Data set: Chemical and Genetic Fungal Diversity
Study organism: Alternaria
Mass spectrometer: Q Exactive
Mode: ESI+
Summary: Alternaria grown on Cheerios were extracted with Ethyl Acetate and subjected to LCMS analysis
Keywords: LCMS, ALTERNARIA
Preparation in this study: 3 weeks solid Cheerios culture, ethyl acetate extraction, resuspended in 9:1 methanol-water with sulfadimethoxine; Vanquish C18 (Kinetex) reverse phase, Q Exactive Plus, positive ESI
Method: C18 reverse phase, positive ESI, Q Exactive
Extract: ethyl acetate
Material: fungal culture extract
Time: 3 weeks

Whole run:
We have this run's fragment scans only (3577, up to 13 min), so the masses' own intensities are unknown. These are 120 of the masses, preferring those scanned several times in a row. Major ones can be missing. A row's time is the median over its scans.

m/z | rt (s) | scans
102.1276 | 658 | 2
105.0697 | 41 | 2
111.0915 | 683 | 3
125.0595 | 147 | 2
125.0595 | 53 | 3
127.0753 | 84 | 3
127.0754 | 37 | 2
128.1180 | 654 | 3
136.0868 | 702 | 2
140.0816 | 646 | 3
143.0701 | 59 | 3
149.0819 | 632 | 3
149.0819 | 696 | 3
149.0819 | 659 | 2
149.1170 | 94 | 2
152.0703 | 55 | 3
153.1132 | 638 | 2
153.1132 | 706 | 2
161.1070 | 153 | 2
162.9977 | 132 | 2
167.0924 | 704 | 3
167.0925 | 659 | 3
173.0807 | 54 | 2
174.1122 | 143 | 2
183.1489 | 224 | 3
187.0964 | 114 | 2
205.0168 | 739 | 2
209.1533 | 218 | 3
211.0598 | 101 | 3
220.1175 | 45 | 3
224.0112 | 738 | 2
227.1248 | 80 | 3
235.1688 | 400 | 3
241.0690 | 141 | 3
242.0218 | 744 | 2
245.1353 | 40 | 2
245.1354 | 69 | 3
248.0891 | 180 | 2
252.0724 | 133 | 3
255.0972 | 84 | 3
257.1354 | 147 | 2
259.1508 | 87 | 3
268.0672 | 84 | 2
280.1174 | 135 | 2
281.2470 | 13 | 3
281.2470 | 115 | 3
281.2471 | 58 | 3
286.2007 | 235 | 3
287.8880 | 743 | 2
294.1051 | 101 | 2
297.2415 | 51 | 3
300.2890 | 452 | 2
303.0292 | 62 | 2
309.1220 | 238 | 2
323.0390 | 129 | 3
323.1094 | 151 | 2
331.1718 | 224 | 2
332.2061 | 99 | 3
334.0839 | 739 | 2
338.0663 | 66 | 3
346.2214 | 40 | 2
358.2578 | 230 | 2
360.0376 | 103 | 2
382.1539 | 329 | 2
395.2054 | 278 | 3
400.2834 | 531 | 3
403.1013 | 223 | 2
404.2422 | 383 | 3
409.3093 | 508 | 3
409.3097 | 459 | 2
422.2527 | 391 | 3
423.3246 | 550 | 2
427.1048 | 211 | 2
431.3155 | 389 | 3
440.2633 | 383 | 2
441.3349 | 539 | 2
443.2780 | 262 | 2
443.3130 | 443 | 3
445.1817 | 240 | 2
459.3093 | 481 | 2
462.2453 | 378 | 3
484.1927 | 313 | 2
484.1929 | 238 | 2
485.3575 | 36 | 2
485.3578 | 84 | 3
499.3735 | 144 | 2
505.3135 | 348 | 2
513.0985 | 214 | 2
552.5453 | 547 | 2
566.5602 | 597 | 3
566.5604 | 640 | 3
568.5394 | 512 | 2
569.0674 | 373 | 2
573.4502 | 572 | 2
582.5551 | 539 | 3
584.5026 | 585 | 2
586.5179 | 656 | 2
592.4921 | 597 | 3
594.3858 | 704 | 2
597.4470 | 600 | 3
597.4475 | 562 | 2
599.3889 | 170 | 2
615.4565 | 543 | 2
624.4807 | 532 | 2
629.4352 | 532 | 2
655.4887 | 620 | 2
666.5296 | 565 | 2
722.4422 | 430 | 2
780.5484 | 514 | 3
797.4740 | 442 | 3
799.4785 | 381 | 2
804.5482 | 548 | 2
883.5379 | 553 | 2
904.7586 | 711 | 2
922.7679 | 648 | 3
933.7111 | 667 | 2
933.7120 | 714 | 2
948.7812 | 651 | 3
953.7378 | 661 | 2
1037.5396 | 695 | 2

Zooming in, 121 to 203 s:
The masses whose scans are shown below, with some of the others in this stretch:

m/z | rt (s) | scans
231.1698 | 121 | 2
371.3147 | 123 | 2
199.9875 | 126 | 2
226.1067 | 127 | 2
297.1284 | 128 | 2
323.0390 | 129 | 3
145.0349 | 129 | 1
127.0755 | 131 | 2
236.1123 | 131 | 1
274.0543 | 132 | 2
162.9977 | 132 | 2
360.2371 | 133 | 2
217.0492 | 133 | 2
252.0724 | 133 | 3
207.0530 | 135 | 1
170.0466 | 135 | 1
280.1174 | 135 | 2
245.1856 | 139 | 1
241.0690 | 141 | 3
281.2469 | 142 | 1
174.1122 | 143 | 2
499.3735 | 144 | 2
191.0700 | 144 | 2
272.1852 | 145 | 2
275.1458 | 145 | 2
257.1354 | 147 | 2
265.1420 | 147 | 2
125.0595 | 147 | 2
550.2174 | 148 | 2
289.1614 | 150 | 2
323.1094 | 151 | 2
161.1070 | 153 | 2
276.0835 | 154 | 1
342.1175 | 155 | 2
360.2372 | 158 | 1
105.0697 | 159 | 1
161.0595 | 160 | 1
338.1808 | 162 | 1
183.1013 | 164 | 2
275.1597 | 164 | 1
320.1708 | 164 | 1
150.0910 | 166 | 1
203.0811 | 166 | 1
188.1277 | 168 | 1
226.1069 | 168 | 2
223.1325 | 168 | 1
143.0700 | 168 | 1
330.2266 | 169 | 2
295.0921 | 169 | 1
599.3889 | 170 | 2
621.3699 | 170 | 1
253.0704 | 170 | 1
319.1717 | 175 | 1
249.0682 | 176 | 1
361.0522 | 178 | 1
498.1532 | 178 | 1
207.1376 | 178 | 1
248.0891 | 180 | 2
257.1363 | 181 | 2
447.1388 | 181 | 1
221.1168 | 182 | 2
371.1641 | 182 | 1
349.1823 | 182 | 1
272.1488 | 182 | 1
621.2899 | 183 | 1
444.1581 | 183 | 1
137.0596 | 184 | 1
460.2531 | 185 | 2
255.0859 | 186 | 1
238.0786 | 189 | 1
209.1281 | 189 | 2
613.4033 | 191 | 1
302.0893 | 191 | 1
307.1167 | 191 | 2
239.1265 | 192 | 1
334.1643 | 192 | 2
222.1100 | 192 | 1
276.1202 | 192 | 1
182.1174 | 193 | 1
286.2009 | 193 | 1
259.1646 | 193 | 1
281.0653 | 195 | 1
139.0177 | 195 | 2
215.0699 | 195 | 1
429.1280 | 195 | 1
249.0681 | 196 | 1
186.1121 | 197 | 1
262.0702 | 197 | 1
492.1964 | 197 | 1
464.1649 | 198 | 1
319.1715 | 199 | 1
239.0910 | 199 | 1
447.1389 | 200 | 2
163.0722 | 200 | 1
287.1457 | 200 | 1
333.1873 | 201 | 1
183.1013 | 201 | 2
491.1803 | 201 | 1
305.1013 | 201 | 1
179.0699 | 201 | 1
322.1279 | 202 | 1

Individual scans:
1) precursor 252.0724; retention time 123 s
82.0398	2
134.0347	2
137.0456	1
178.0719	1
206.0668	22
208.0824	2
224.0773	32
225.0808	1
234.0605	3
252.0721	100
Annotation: Composition C9H10N5O4+; not identified further. Confidence 1.00.
Assigned peaks: 252.0721: C9H10N5O4+ (precursor); 224.0773: C8H10N5O3+ loss of CO; 208.0824: C8H10N5O2+ loss of CO2; 206.0668: C8H8N5O2+ loss of CH2O2; 137.0456: C5H5N4O+ loss of C4H5NO3; 134.0347: C6H4N3O+ loss of C3H6N2O3; 82.0398: C3H4N3+ loss of C6H6N2O4

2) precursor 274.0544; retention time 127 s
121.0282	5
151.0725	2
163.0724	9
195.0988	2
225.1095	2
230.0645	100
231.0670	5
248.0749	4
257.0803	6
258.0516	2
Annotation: Ion C9H9N5NaO4+, likely [M+Na]+ of C9H9N5O4; structure open. Another ion of the same compound would help confirm this. Confidence 0.91.
Assigned peaks: 230.0645: C8H9N5NaO2+ loss of CO2

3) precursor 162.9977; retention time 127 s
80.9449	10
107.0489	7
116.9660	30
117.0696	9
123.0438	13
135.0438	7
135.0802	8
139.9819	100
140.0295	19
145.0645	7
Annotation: Reads as inorganic or metal-containing ion. A better scan would help confirm this. Confidence 0.78.

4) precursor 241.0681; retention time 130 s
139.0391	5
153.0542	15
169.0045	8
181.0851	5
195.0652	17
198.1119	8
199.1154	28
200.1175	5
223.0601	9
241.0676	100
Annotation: Best ion formula, uncertain: C9H14NaO6+. Another ion of the same compound would help confirm this.

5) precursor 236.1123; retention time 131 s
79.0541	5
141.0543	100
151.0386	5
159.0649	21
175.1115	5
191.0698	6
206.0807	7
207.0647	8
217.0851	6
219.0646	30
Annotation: Ion C9H18NO6+, likely [M+NH4]+ of C9H14O6; structure open. Confidence 0.96.
Assigned peaks: 159.0649: C7H11O4+ loss of C2H7NO2; 151.0386: C8H7O3+; 141.0543: C7H9O3+; 79.0541: C6H7+

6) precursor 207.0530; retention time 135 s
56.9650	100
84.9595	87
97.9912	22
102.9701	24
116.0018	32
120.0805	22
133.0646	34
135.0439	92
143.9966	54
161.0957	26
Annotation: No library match. Formula: undetermined.

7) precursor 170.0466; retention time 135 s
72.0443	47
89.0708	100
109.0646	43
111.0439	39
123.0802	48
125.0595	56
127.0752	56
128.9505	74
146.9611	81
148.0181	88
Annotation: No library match. Formula: undetermined. By mass alone: 111.0439 C6H7O2+, 72.0443 C3H6NO+.

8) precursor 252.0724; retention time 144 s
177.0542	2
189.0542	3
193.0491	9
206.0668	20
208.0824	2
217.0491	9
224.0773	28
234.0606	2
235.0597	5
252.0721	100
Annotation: This mass peaks at the same time as that of scan 2, and together they fit one molecule, C9H9N5O4, as [M+Na]+ there and [M+H]+ here. So this ion is probably C9H10N5O4+.
Assigned peaks: 252.0721: C9H10N5O4+ (precursor); 224.0773: C8H10N5O3+ loss of CO; 208.0824: C8H10N5O2+ loss of CO2; 206.0668: C8H8N5O2+ loss of CH2O2

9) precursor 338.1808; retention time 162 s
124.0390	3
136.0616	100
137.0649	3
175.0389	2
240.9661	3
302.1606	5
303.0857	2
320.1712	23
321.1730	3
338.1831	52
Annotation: Ion C15H24N5O4+, likely [M+H]+ of C15H23N5O4; structure open. Confidence 0.97.
Assigned peaks: 338.1831: C15H24N5O4+ (precursor); 320.1712: C15H22N5O3+ loss of H2O; 302.1606: C15H20N5O2+ loss of 2 H2O; 136.0616: C5H6N5+

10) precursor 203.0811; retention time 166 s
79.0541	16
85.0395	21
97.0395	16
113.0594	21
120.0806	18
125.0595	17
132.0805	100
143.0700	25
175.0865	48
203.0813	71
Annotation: Composition C11H11N2O2+; not identified further. Confidence 0.99.
Assigned peaks: 203.0813: C11H11N2O2+ (precursor); 175.0865: C10H11N2O+ loss of CO; 132.0805: C9H10N+ loss of C2HNO2; 125.0595: C7H9O2+ loss of C4H2N2; 120.0806: C8H10N+ loss of C3HNO2; 97.0395: C4H5N2O+ loss of C7H6O; 85.0395: C3H5N2O+ loss of C8H6O; 79.0541: C6H7+ loss of C5H4N2O2

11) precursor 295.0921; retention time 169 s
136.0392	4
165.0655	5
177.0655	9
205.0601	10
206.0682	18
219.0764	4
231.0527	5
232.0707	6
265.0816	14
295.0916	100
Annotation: Best ion formula, uncertain: C13H15N2O6+. Confidence 0.78.
Assigned peaks: 295.0916: C13H15N2O6+ (precursor); 265.0816: C12H13N2O5+ loss of CH2O; 231.0527: C12H9NO4+•; 219.0764: C11H11N2O3+ loss of C2H4O3; 206.0682: C10H10N2O3+•; 205.0601: C10H9N2O3+ loss of C3H6O3; 177.0655: C9H9N2O2+ loss of C4H6O4; 165.0655: C8H9N2O2+ loss of C5H6O4; 136.0392: C7H6NO2+ loss of C6H9NO4

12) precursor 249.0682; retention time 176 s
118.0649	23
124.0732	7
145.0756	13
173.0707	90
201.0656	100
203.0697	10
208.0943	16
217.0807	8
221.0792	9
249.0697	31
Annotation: Ion C12H13N2O2S+, likely [M+H]+ of C12H12N2O2S; structure open. Confidence 0.77.
Structure candidates for C12H12N2O2S [M+H]+, most likely first: CSC1NC(=O)C(=Cc2ccccc2)NC1=O (in silico), p=16%; other, p=84%
Assigned peaks: 249.0697: C12H13N2O2S+ (precursor); 201.0656: C11H9N2O2+ loss of CH4S; 173.0707: C10H9N2O+ loss of C2H4OS; 145.0756: C9H9N2+ loss of C3H4O2S; 118.0649: C8H8N+ loss of C4H5NO2S

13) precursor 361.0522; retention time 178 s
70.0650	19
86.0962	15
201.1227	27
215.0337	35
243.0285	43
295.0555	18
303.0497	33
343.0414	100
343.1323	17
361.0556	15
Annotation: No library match. Formula: undetermined. Mass differences fit H2O to 343.0414. By mass alone: 86.0962 C5H12N+, 70.0650 C4H8N+.

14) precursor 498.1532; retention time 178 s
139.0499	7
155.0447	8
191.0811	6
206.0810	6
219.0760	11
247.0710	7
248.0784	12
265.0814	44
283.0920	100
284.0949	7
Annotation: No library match. Candidate ion formulas, none certain: C21H28N3O9S+ 0.46. By mass alone: 155.0447 C6H7N2O3+, 139.0499 C6H7N2O2+.

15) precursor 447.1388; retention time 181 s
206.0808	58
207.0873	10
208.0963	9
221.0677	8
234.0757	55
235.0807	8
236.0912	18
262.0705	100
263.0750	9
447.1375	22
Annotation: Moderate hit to Trichodermamide C, O(C)c1c(OC)ccc2cc(N(C)C(=O)C3=NOC4C(O)C=CC(O)C4(O)C3)c(=O)oc12; C21H22N2O9 as [M+H]+. The formula is firmer than the structure. Compound class: Phenylpropanoids and polyketides / Coumarins and derivatives.
Assigned peaks: 447.1375: C21H23N2O9+ (precursor); 262.0705: C13H12NO5+ loss of C8H11NO4; 236.0912: C12H14NO4+; 234.0757: C12H12NO4+; 206.0808: C11H12NO3+

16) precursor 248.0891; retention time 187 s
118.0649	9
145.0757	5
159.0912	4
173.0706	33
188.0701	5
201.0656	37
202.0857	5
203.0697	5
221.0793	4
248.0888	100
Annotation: Likely calcium adduct ion: CaC5H19N3O4Na+. Confidence 0.54.

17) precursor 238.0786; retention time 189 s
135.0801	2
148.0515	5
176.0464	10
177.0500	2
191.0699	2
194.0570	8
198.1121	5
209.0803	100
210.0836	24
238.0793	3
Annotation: Ion C12H13O5+, likely [M+H]+ of C12H12O5; structure open. What was isolated is the M+1 isotope of that ion. Confidence 0.87.

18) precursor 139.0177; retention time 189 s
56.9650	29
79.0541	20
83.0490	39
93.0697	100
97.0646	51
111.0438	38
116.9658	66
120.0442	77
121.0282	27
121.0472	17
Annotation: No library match. Formula: undetermined.

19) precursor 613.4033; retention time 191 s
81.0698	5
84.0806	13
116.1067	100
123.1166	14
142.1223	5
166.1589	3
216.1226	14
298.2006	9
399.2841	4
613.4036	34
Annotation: Ion C32H57N2O9+, likely [M+H]+ of C32H56N2O9; structure open. Confidence 0.78.
Assigned peaks: 613.4036: C32H57N2O9+ (precursor); 298.2006: C16H28NO4+; 216.1226: C10H18NO4+; 142.1223: C8H16NO+; 123.1166: C9H15+; 116.1067: C6H14NO+; 84.0806: C5H10N+; 81.0698: C6H9+

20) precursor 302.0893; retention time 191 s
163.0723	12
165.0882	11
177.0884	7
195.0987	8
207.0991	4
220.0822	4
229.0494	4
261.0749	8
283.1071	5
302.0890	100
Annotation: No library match. Formula: undetermined.

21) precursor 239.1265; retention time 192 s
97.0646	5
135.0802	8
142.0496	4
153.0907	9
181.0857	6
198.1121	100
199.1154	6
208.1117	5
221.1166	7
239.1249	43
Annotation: Ion C13H19O4+, likely [M+H]+ of C13H18O4; structure open. Some main peaks are unassigned, so the spectrum may be mixed.

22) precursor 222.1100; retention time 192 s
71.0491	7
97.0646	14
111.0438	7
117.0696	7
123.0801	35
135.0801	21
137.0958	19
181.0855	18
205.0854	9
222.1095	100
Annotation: Best ion formula, uncertain: C10H17NNaO3+. Another ion of the same compound would help confirm this. Confidence 0.83.
Assigned peaks: 222.1095: C10H17NNaO3+ (precursor); 181.0855: C10H13O3+; 137.0958: C9H13O+ loss of CH4NNaO2; 135.0801: C9H11O+; 123.0801: C8H11O+ loss of C2H6NNaO2; 117.0696: C9H9+; 111.0438: C6H7O2+ loss of C4H10NNaO; 97.0646: C6H9O+ loss of C4H8NNaO2; 71.0491: C4H7O+ loss of C6H10NNaO2

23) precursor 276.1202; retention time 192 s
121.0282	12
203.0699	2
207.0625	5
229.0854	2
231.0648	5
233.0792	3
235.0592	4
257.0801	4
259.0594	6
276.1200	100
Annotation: Best ion formula, uncertain: C13H19NNaO4+.

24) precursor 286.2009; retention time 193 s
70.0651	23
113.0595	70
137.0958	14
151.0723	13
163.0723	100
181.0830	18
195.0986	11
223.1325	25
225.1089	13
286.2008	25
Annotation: Best ion formula, uncertain: C15H28NO4+. Some main peaks are unassigned, so the spectrum may be mixed.

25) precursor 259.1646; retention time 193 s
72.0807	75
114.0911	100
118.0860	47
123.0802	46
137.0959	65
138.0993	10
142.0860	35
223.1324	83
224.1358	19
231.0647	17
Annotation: Ion C12H23N2O4+, likely [M+H]+ of C12H22N2O4; structure open. Confidence 0.83.
Assigned peaks: 142.0860: C7H12NO2+ loss of C5H11NO2; 137.0959: C9H13O+ loss of C3H10N2O3; 123.0802: C8H11O+ loss of C4H12N2O3; 118.0860: C5H12NO2+ loss of C7H11NO2; 114.0911: C6H12NO+ loss of C6H11NO3; 72.0807: C4H10N+ loss of C8H13NO4

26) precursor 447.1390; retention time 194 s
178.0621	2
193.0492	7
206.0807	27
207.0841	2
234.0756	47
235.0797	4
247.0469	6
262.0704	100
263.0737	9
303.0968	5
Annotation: [M+H]+ of Trichodermamide C (C21H22N2O9); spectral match. COc1ccc2cc(N(C)C(=O)C3=NOC4C(O)C=CC(O)C4(O)C3)c(=O)oc2c1OC. Belongs to Phenylpropanoids and polyketides / Coumarins and derivatives.
Assigned peaks: 303.0968: C15H15N2O5+ loss of C6H8O4; 262.0704: C13H12NO5+ from *C(=O)N(C)c1cc2ccc(OC)c(OC)c2oc1=O; 234.0756: C12H12NO4+ from *N(C)c1cc2ccc(OC)c(OC)c2oc1=O; 206.0807: C11H12NO3+; 193.0492: C10H9O4+

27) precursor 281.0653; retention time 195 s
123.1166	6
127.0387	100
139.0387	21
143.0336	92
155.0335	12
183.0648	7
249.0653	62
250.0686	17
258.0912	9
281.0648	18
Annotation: Best ion formula, uncertain: C13H13O7+. Confidence 0.58.
Assigned peaks: 281.0648: C13H13O7+ (precursor); 183.0648: C9H11O4+ loss of C4H2O3; 155.0335: C7H7O4+ loss of C6H6O3; 143.0336: C6H7O4+ loss of C7H6O3; 139.0387: C7H7O3+ loss of C6H6O4; 127.0387: C6H7O3+ loss of C7H6O4

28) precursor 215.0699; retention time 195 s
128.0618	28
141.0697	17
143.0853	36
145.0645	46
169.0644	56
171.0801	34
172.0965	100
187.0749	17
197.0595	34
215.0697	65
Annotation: Composition C13H11O3+; not identified further. Confidence 1.00.
Assigned peaks: 215.0697: C13H11O3+ (precursor); 197.0595: C13H9O2+ loss of H2O; 187.0749: C12H11O2+ loss of CO; 171.0801: C12H11O+ loss of CO2; 169.0644: C12H9O+ loss of CH2O2; 145.0645: C10H9O+ loss of C3H2O2; 143.0853: C11H11+ loss of C2O3; 141.0697: C11H9+ loss of C2H2O3; 128.0618: C10H8+•

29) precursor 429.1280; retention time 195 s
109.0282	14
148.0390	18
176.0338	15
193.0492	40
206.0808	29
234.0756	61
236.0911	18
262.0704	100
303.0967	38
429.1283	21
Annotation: Comes out with scan 26, and the two masses fit one molecule, C21H22N2O9, as [M+H]+ there and [M+H-H2O]+ here. So this ion is probably C21H21N2O8+.
Structure candidates, most likely first: COc1ccc2cc(N(C)C(=O)C3=NOC4C5OC5C=CC4(O)C3)c(=O)oc2c1OC as [M+H]+, p=18%; Trichodermamide C, COc1ccc2cc(N(C)C(=O)C3=NOC4C(O)C=CC(O)C4(O)C3)c(=O)oc2c1OC as [M+H-H2O]+, p=5%; COc1ccc2cc(N(C)C(=O)C3=NOC4C=CC5OC5C4(O)C3)c(=O)oc2c1OC as [M+H]+, p=3%; other, p=74%
Assigned peaks: 429.1283: C21H21N2O8+ (precursor); 303.0967: C15H15N2O5+ loss of C6H6O3; 262.0704: C13H12NO5+ loss of C8H9NO3; 236.0911: C12H14NO4+ loss of C9H7NO4; 234.0756: C12H12NO4+ loss of C9H9NO4; 206.0808: C11H12NO3+; 193.0492: C10H9O4+; 176.0338: C9H6NO3+; 148.0390: C8H6NO2+; 109.0282: C6H5O2+

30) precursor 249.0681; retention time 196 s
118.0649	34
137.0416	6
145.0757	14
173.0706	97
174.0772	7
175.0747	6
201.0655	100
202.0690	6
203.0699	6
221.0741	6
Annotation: Ion C12H13N2O2S+, likely [M+H]+ of C12H12N2O2S; structure open. Confidence 0.79.
Structure candidates for C12H12N2O2S [M+H]+, most likely first: CSC1NC(=O)C(=Cc2ccccc2)NC1=O (in silico), p=16%; other, p=84%
Assigned peaks: 221.0741: C11H13N2OS+ loss of CO; 201.0655: C11H9N2O2+ loss of CH4S; 173.0706: C10H9N2O+ loss of C2H4OS; 145.0757: C9H9N2+ loss of C3H4O2S; 137.0416: C8H9S+ loss of C4H4N2O2; 118.0649: C8H8N+ loss of C4H5NO2S

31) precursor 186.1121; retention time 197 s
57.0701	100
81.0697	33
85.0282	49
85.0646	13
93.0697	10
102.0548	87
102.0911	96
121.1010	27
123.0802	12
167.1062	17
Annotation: Ion C9H16NO3+, likely [M+H]+ of C9H15NO3; structure open. Confidence 0.83.
Structure candidates for C9H15NO3 [M+H]+, most likely first: CC(=O)CC(=O)NC(=O)CC(C)C (in silico), p=7%; 2-methyl-N-(3-oxobutanoyl)butanamide, CCC(C)C(=O)NC(=O)CC(C)=O, p=6%; N-(3-oxobutanoyl)pentanamide, CCCCC(=O)NC(=O)CC(C)=O, p=4%; other, p=83%
Assigned peaks: 123.0802: C8H11O+ loss of CH5NO2; 102.0911: C5H12NO+ loss of C4H4O2; 102.0548: C4H8NO2+ loss of C5H8O; 93.0697: C7H9+ loss of C2H7NO3; 85.0646: C5H9O+ loss of C4H7NO2; 85.0282: C4H5O2+ loss of C5H11NO; 81.0697: C6H9+ loss of C3H7NO3; 57.0701: C4H9+ loss of C5H7NO3

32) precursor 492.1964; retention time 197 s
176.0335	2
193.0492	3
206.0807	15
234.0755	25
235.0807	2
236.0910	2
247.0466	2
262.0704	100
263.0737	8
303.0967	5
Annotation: Best ion formula, uncertain: C23H30N3O9+. Confidence 0.65.
Assigned peaks: 303.0967: C15H15N2O5+ loss of C8H15NO4; 262.0704: C13H12NO5+; 234.0755: C12H12NO4+; 206.0807: C11H12NO3+

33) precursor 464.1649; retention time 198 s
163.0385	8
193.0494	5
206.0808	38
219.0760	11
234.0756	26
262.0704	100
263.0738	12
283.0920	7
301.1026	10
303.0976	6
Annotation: Comes out with scan 26, and together they fit one molecule, C21H22N2O9, as [M+H]+ there and [M+NH4]+ here. That would make the ion C21H26N3O9+.
Assigned peaks: 303.0976: C15H15N2O5+ loss of C6H11NO4; 301.1026: C12H17N2O7+ loss of C9H9NO2; 283.0920: C12H15N2O6+ loss of C9H11NO3; 262.0704: C13H12NO5+; 234.0756: C12H12NO4+; 219.0760: C11H11N2O3+; 206.0808: C11H12NO3+; 193.0494: C10H9O4+; 163.0385: C9H7O3+

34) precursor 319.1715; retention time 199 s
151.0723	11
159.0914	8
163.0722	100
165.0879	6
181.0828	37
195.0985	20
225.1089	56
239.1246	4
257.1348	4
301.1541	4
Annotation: Tentatively COCN(CO)c1nc(NCO)nc(N(COC)COC)n1 or a related isomer (C11H22N6O5, [M+H]+). Confidence 0.52.
Structure candidates for C11H22N6O5 [M+H]+, most likely first: COCN(CO)c1nc(NCO)nc(N(COC)COC)n1, p=30%; COCNc1nc(N(CO)COC)nc(N(CO)COC)n1, p=24%; other, p=46%
Assigned peaks: 239.1246: C9H15N6O2+; 225.1089: C8H13N6O2+; 165.0879: C6H9N6+; 163.0722: C6H7N6+

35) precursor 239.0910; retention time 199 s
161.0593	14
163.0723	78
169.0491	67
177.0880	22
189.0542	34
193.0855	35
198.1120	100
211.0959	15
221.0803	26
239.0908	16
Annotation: Ion C12H15O5+, likely [M+H]+ of C12H14O5; structure open.

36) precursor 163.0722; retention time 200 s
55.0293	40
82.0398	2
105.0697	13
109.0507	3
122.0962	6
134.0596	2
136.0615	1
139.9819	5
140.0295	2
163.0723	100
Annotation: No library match. Formula: undetermined. By mass alone: 109.0507 C4H5N4+, 82.0398 C3H4N3+, 55.0293 C2H3N2+.

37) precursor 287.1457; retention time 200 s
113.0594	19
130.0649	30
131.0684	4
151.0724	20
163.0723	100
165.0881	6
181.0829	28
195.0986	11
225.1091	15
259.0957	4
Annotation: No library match. Formula: undetermined. By mass alone: 130.0649 C9H8N+.

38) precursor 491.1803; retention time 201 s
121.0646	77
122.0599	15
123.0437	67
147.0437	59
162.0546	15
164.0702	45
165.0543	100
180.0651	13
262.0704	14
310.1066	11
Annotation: Best ion formula, uncertain: C27H27N2O7+. Confidence 0.65.
Assigned peaks: 310.1066: C18H16NO4+ loss of C9H11NO3; 262.0704: C13H12NO5+; 180.0651: C9H10NO3+; 165.0543: C9H9O3+; 164.0702: C9H10NO2+; 162.0546: C9H8NO2+; 147.0437: C9H7O2+; 123.0437: C7H7O2+; 122.0599: C7H8NO+; 121.0646: C8H9O+

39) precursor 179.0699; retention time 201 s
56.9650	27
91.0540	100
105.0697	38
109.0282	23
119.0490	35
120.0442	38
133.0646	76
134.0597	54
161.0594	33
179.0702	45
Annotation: Composition C10H11O3+; not identified further. Confidence 1.00.
Structure candidates for C10H10O3 [M+H]+, most likely first: Coniferyl aldehyde, COc1cc(C=CC=O)ccc1O, p=10%; CC12C=CC3C(=O)OC(=O)C3C1C2, p=5%; 2-hydroxy-2,6-dimethylbenzofuran-3(2H)-one, Cc1ccc2c(c1)OC(C)(O)C2=O, p=5%; Calone, Cc1ccc2c(c1)OCC(=O)CO2, p=4%; other, p=76%
Assigned peaks: 179.0702: C10H11O3+ (precursor); 161.0594: C10H9O2+ loss of H2O; 133.0646: C9H9O+ loss of CH2O2; 119.0490: C8H7O+ loss of C2H4O2; 109.0282: C6H5O2+ loss of C4H6O; 105.0697: C8H9+ loss of C2H2O3; 91.0540: C7H7+ loss of C3H4O3

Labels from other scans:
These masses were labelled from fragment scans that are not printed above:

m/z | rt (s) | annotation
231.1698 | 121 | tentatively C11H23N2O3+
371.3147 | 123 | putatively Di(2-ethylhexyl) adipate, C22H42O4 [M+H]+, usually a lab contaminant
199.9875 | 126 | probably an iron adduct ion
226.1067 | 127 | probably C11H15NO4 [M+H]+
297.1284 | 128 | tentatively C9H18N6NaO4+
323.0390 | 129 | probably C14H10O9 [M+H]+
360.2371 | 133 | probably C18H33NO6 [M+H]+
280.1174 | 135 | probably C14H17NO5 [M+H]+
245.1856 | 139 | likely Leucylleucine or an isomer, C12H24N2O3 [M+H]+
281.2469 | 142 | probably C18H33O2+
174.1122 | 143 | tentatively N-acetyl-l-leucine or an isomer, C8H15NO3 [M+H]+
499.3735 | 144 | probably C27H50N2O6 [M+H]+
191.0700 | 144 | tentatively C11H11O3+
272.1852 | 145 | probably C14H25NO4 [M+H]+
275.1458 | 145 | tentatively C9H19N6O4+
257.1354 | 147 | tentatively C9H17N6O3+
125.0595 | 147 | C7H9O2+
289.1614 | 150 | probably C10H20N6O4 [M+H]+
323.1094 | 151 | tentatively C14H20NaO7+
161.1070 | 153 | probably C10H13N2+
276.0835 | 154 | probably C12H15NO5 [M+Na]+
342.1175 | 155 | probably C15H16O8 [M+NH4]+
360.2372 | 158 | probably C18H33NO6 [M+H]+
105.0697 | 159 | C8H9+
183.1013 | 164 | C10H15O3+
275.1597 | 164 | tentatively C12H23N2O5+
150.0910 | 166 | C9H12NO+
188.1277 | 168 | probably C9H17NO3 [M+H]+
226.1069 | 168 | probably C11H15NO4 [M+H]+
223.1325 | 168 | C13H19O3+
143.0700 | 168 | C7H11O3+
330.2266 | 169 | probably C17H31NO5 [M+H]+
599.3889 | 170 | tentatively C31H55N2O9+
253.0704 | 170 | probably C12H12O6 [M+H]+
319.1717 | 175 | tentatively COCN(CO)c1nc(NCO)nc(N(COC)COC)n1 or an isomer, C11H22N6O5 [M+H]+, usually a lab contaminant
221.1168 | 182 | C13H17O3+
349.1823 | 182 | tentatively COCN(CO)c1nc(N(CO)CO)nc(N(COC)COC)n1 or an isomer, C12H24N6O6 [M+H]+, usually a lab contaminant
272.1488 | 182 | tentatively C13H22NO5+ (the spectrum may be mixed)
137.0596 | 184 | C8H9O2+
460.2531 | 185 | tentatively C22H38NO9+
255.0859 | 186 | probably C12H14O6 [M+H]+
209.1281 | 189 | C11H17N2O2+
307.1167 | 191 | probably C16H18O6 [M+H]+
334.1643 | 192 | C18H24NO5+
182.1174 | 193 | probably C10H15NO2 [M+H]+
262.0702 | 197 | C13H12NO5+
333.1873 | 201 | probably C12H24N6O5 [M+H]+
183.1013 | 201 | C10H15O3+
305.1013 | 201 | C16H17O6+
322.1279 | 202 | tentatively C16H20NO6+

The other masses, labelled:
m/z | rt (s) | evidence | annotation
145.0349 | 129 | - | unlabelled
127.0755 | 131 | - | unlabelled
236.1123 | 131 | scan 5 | probably C9H14O6 [M+NH4]+
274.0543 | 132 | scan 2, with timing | probably [M+Na]+ of the molecule that gives 252.0724 (C9H9N5O4)
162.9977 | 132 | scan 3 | probably an inorganic or metal-containing ion
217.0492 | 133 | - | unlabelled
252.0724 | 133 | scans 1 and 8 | probably C9H9N5O4 [M+H]+
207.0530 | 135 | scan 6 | unlabelled
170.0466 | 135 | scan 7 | unlabelled
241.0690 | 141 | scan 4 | tentatively C9H14NaO6+
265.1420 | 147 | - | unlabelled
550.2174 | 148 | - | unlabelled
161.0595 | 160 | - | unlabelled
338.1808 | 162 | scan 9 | probably C15H23N5O4 [M+H]+
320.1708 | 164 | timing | probably [M+H-H2O]+ of the molecule that gives 338.1808 (C15H23N5O4)
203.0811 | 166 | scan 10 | C11H11N2O2+
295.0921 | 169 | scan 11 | tentatively C13H15N2O6+
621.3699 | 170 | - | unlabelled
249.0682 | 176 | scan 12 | probably C12H12N2O2S [M+H]+
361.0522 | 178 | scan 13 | unlabelled
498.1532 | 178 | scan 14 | unlabelled
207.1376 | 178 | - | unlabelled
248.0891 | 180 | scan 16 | probably a calcium adduct ion
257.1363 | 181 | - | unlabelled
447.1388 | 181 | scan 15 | tentatively Trichodermamide C or an isomer, C21H22N2O9 [M+H]+
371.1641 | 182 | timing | probably [M+Na]+ of the molecule that gives 349.1823 (tentatively COCN(CO)c1nc(N(CO)CO)nc(N(COC)COC)n1 or an isomer), usually a lab contaminant
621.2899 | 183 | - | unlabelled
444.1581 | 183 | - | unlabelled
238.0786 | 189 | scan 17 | perhaps an isotope peak of C12H13O5+
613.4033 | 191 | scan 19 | probably C32H56N2O9 [M+H]+
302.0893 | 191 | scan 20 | unlabelled
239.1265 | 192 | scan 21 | probably C13H18O4 [M+H]+ (the spectrum may be mixed)
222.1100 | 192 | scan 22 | tentatively C10H17NNaO3+
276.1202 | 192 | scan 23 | tentatively C13H19NNaO4+
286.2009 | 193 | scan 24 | tentatively C15H28NO4+ (the spectrum may be mixed)
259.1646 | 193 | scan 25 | probably C12H22N2O4 [M+H]+
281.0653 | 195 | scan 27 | tentatively C13H13O7+
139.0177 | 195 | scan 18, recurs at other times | unlabelled (perhaps background, or a peak's tail)
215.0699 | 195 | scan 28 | C13H11O3+
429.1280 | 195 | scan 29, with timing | probably [M+H-H2O]+ of the molecule that gives 447.1389 (putatively Trichodermamide C)
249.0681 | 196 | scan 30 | probably C12H12N2O2S [M+H]+
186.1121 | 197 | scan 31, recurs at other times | probably C9H15NO3 [M+H]+ (perhaps background, or a peak's tail)
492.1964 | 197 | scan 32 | tentatively C23H30N3O9+
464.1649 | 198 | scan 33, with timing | probably [M+NH4]+ of the molecule that gives 447.1389 (putatively Trichodermamide C)
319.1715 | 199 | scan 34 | tentatively COCN(CO)c1nc(NCO)nc(N(COC)COC)n1 or an isomer, C11H22N6O5 [M+H]+, usually a lab contaminant
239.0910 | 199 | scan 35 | probably C12H14O5 [M+H]+
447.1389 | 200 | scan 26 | putatively Trichodermamide C, C21H22N2O9 [M+H]+
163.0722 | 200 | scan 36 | unlabelled
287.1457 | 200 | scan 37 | unlabelled
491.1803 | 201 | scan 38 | tentatively C27H27N2O7+
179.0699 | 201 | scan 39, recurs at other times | C10H11O3+ (perhaps background, or a peak's tail)

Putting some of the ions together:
- At 133 s, 2 masses probably come from one molecule, C9H9N5O4: 252.0724 [M+H]+ and 274.0543 [M+Na]+.
- At 162 s, 2 masses probably come from one molecule, C15H23N5O4: 338.1808 [M+H]+ and 320.1708 [M+H-H2O]+.
- At 182 s, 2 masses probably come from one molecule, tentatively COCN(CO)c1nc(N(CO)CO)nc(N(COC)COC)n1 or an isomer (C12H24N6O6), usually a lab contaminant: 349.1823 [M+H]+ and 371.1641 [M+Na]+.
- At 200 s, 3 masses probably come from one molecule, putatively Trichodermamide C (C21H22N2O9): 447.1389 [M+H]+, 464.1649 [M+NH4]+ and 429.1280 [M+H-H2O]+.